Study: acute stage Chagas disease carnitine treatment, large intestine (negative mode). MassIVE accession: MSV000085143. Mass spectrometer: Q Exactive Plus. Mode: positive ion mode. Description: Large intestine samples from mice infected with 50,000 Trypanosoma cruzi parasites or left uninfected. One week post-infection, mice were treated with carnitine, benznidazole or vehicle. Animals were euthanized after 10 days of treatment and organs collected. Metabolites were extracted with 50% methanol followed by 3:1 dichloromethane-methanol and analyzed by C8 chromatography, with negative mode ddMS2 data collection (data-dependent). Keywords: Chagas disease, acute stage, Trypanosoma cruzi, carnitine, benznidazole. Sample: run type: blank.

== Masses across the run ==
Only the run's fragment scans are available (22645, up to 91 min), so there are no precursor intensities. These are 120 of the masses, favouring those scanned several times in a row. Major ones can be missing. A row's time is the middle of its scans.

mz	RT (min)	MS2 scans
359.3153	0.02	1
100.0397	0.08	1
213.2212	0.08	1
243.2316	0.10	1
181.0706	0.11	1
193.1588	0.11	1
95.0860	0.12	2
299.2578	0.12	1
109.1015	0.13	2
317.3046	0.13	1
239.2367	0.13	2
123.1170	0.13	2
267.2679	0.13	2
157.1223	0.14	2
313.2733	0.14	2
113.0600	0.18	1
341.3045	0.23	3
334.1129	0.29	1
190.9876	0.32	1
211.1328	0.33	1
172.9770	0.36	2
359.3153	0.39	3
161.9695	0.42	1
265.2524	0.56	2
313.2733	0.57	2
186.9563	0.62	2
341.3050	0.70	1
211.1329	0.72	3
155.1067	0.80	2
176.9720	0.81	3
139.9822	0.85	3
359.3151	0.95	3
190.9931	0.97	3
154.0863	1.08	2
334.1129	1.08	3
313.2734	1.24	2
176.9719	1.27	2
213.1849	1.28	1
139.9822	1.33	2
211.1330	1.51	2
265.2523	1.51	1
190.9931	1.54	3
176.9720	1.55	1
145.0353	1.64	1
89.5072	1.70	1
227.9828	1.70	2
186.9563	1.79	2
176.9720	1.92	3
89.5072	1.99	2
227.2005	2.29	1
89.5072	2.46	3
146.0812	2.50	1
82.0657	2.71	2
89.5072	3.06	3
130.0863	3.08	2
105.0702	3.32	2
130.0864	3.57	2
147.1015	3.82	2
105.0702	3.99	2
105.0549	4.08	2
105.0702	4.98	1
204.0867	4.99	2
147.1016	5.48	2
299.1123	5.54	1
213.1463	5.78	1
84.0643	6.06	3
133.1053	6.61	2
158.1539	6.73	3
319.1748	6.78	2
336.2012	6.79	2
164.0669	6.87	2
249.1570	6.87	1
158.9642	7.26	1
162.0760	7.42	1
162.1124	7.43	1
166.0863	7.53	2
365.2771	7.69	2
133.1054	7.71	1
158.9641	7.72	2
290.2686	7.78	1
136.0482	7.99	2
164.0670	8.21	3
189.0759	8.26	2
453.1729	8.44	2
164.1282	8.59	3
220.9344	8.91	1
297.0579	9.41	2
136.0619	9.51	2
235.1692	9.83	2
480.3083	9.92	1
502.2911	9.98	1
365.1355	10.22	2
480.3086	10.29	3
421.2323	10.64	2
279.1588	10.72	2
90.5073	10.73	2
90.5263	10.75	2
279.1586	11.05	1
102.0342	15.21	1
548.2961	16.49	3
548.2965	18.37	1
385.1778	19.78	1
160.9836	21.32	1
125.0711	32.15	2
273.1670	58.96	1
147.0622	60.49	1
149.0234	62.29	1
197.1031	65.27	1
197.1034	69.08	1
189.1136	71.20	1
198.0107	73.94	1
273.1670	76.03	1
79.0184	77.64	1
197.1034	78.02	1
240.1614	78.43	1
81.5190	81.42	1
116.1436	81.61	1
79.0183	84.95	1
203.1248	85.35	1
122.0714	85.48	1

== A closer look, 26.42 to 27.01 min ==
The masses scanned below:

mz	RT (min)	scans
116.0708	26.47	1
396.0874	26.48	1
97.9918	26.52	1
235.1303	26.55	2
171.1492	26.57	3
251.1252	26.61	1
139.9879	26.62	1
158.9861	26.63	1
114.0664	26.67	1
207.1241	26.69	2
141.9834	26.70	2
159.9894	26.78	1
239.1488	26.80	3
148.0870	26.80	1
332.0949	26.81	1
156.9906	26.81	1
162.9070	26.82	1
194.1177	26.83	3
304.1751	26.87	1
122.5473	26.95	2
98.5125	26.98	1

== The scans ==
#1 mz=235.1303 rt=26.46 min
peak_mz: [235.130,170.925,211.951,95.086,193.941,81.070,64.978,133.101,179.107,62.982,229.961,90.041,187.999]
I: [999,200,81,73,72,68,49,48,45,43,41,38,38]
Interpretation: Low-mass fragments fit 95.086 C7H11+. Formula: undetermined. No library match.

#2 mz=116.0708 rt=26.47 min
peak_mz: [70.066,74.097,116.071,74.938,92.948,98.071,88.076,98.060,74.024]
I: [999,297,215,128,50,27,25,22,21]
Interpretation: [M+H]+ of C5H9NO2, probably Proline, O=C(O)C1CCCN1.
Chance of each structure for C5H9NO2 [M+H]+:
  0.81 Proline, O=C(O)C1CCCN1
  0.03 2-(prop-1-enylamino)acetic acid, CC=CNCC(=O)O
  0.16 not listed
Fragment ions:
  70.066 = C4H8N+ pyrrolinium (proline/pyrrolidine immonium)
  116.071 = C5H10NO2+ (precursor)

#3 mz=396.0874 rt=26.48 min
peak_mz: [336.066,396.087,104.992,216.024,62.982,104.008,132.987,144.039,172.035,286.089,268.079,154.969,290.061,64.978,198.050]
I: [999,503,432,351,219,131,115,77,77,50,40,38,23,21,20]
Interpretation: Precursor loses C2H4O2 to 336.066, C6H12O6 to 216.024. Candidate ion formulas, none certain: C14H23NO8PS+, score 0.11. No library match.

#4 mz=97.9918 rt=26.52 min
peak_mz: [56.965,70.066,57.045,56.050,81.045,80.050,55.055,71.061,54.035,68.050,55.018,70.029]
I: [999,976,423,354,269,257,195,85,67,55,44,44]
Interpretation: Formula: undetermined. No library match.

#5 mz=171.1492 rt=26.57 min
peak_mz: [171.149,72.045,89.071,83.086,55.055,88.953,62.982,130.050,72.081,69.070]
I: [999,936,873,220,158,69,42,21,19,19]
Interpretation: Ion C9H19N2O+, likely [M+H]+ of C9H18N2O; structure open.
Chance of each structure for C9H18N2O [M+H]+:
  0.35 3-Cyclohexyl-1,1-dimethylurea, CN(C)C(=O)NC1CCCCC1
  0.65 not listed
Fragment ions:
  55.055 = C4H7+
  72.045 = C3H6NO+ (loss of C6H13N)
  83.086 = C6H11+ (loss of C3H8N2O)
  89.071 = C3H9N2O+ (loss of C6H10)
  171.149 = C9H19N2O+ (precursor)

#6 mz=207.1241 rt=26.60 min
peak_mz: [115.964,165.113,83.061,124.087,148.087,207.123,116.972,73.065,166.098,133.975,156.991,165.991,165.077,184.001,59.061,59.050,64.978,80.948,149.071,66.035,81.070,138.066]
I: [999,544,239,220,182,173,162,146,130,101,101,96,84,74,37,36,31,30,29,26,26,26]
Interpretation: The ion is C10H15N4O+.
Fragment ions:
  73.065 = C4H9O+
  83.061 = C4H7N2+
  124.087 = C6H10N3+ (loss of C4H5NO)
  148.087 = C8H10N3+ (loss of C2H5NO)
  165.077 = C7H9N4O+ (loss of C3H6)
  165.113 = C8H13N4+ (loss of C2H2O)
  166.098 = C8H12N3O+ (loss of C2H3N)
  207.123 = C10H15N4O+ (precursor)

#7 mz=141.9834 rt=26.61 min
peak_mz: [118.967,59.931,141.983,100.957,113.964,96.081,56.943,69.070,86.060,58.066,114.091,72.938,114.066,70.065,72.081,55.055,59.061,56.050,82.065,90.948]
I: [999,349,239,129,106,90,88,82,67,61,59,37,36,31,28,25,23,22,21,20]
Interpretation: Reads as inorganic or metal-containing ion.

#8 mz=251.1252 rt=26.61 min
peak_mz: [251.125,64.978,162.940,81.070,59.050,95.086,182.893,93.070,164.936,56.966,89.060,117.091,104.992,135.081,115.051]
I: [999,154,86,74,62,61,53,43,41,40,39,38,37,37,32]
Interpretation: Ion formula probably C12H20NaO4+. The call may need more than this one scan.

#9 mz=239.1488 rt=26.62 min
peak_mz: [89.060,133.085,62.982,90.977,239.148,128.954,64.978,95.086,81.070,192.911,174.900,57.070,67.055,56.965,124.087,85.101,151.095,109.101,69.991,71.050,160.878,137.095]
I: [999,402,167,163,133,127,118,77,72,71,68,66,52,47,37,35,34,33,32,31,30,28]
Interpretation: Ion C10H23O6+, likely [M+H]+ of C10H22O6; structure open.
Chance of each structure for C10H22O6 [M+H]+:
  0.31 pentaethylene glycol, OCCOCCOCCOCCOCCO
  0.69 not listed
Fragment ions:
  57.070 = C4H9+
  67.055 = C5H7+
  81.070 = C6H9+
  89.060 = C4H9O2+
  95.086 = C7H11+
  133.085 = C6H13O3+
  239.148 = C10H23O6+ (precursor)

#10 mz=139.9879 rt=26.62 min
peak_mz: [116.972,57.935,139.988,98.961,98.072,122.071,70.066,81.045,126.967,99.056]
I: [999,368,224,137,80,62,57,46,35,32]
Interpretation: Reads as inorganic or metal-containing ion.

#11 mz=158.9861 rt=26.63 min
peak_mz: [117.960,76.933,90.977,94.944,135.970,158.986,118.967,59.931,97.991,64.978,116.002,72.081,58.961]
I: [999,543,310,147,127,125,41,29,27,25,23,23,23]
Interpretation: Reads as inorganic or metal-containing ion.

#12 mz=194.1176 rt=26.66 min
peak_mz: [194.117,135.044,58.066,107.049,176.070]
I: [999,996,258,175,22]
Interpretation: [M]+ of C11H16NO2; best candidate, uncertain: (4-carboxyphenyl)methyl-trimethylazanium, C[N+](C)(C)Cc1ccc(C(=O)O)cc1.
Chance of each structure for C11H16NO2 [M]+:
  0.58 (4-carboxyphenyl)methyl-trimethylazanium, C[N+](C)(C)Cc1ccc(C(=O)O)cc1
  0.06 (3-carboxyphenyl)methyl-trimethylazanium, C[N+](C)(C)Cc1cccc(C(=O)O)c1
  0.36 not listed
Fragment ions:
  58.066 = C3H8N+
  107.049 = C7H7O+ (loss of C4H9NO)
  135.044 = C8H7O2+ (loss of C3H9N)
  194.117 = C11H16NO2+ (precursor)

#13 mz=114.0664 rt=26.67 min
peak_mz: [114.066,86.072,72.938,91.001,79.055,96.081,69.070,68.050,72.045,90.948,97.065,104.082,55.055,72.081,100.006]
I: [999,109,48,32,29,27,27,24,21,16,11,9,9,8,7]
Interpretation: [M+H]+ of C4H7N3O; a weak lead is Creatinine, CN1CC(=O)NC1=N or something close to it.

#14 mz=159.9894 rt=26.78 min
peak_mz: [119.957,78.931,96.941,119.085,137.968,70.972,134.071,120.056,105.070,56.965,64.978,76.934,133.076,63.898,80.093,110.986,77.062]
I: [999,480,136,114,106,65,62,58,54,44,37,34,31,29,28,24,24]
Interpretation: Reads as inorganic or metal-containing ion.

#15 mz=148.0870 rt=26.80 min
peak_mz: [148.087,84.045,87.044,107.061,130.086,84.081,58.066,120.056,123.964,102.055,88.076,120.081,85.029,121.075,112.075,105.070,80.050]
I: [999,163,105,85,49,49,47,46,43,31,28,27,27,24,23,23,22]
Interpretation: Ion formula probably C8H10N3+.

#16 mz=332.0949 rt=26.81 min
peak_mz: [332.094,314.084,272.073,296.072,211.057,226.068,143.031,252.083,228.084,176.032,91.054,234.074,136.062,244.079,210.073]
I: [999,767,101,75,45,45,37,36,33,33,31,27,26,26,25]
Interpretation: [M+Na]+ of C11H19NO9; best candidate, uncertain: N-acetylneuraminate, CC(=O)NC1C(O)CC(O)(C(=O)O)OC1C(O)C(O)CO.

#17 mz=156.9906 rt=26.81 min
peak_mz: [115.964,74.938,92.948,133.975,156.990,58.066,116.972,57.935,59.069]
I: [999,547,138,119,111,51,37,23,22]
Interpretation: Reads as inorganic or metal-containing ion.

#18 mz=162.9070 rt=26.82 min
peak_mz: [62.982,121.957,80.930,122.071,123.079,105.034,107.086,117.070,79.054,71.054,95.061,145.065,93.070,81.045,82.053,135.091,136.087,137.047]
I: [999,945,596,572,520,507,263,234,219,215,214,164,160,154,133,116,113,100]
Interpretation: Formula: undetermined. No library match.

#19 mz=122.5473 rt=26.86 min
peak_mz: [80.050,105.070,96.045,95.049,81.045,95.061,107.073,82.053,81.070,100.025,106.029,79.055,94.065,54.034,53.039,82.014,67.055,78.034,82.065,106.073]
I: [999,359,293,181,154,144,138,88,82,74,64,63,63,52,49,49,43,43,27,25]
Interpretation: Formula: undetermined. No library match.

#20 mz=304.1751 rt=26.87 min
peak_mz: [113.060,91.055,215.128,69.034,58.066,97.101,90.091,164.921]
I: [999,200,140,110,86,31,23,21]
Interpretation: [M+NH4]+ of C14H22O6, probably C=C(C)C(=O)OCCOCCOCCOC(=O)C(=C)C.
Chance of each structure for C14H22O6 [M+NH4]+:
  0.74 C=C(C)C(=O)OCCOCCOCCOC(=O)C(=C)C
  0.26 not listed
Fragment ions:
  69.034 = C4H5O+
  91.055 = C7H7+
  113.060 = C6H9O2+
  215.128 = C11H19O4+ (loss of C3H7NO2)

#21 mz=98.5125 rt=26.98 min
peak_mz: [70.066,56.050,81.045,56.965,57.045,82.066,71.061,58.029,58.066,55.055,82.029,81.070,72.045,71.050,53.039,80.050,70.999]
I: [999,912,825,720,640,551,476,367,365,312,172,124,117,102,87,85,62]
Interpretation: Formula: undetermined. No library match.

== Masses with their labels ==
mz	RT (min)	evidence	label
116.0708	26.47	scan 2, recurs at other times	likely Proline, C5H9NO2 [M+H]+ (perhaps background, or a peak's tail)
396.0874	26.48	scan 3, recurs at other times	no label (perhaps background, or a peak's tail)
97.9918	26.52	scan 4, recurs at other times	no label (perhaps background, or a peak's tail)
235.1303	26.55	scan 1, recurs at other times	no label (perhaps background, or a peak's tail)
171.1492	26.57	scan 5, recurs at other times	probably C9H18N2O [M+H]+ (perhaps background, or a peak's tail)
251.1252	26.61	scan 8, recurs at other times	tentatively C12H20NaO4+ (perhaps background, or a peak's tail)
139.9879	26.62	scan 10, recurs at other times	probably an inorganic or metal-containing ion (perhaps background, or a peak's tail)
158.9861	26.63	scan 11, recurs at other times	probably an inorganic or metal-containing ion (perhaps background, or a peak's tail)
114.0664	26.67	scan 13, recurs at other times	tentatively Creatinine or an isomer, C4H7N3O [M+H]+ (perhaps background, or a peak's tail)
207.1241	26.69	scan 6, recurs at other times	C10H15N4O+ (perhaps background, or a peak's tail)
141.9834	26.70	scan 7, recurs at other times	probably an inorganic or metal-containing ion (perhaps background, or a peak's tail)
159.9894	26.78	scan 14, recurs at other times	probably an inorganic or metal-containing ion (perhaps background, or a peak's tail)
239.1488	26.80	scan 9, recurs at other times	probably C10H22O6 [M+H]+ (perhaps background, or a peak's tail)
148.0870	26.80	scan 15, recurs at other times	tentatively C8H10N3+ (perhaps background, or a peak's tail)
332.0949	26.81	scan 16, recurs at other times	tentatively N-acetylneuraminate, C11H19NO9 [M+Na]+ (perhaps background, or a peak's tail)
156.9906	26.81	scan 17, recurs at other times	probably an inorganic or metal-containing ion (perhaps background, or a peak's tail)
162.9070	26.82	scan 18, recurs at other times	no label (perhaps background, or a peak's tail)
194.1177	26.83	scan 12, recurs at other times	tentatively (4-carboxyphenyl)methyl-trimethylazanium, C11H16NO2 [M]+, usually a lab contaminant (perhaps background, or a peak's tail)
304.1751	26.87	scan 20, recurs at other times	likely C=C(C)C(=O)OCCOCCOCCOC(=O)C(=C)C, C14H22O6 [M+NH4]+, usually a lab contaminant (perhaps background, or a peak's tail)
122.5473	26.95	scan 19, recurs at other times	no label (perhaps background, or a peak's tail)
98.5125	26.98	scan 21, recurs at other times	no label (perhaps background, or a peak's tail)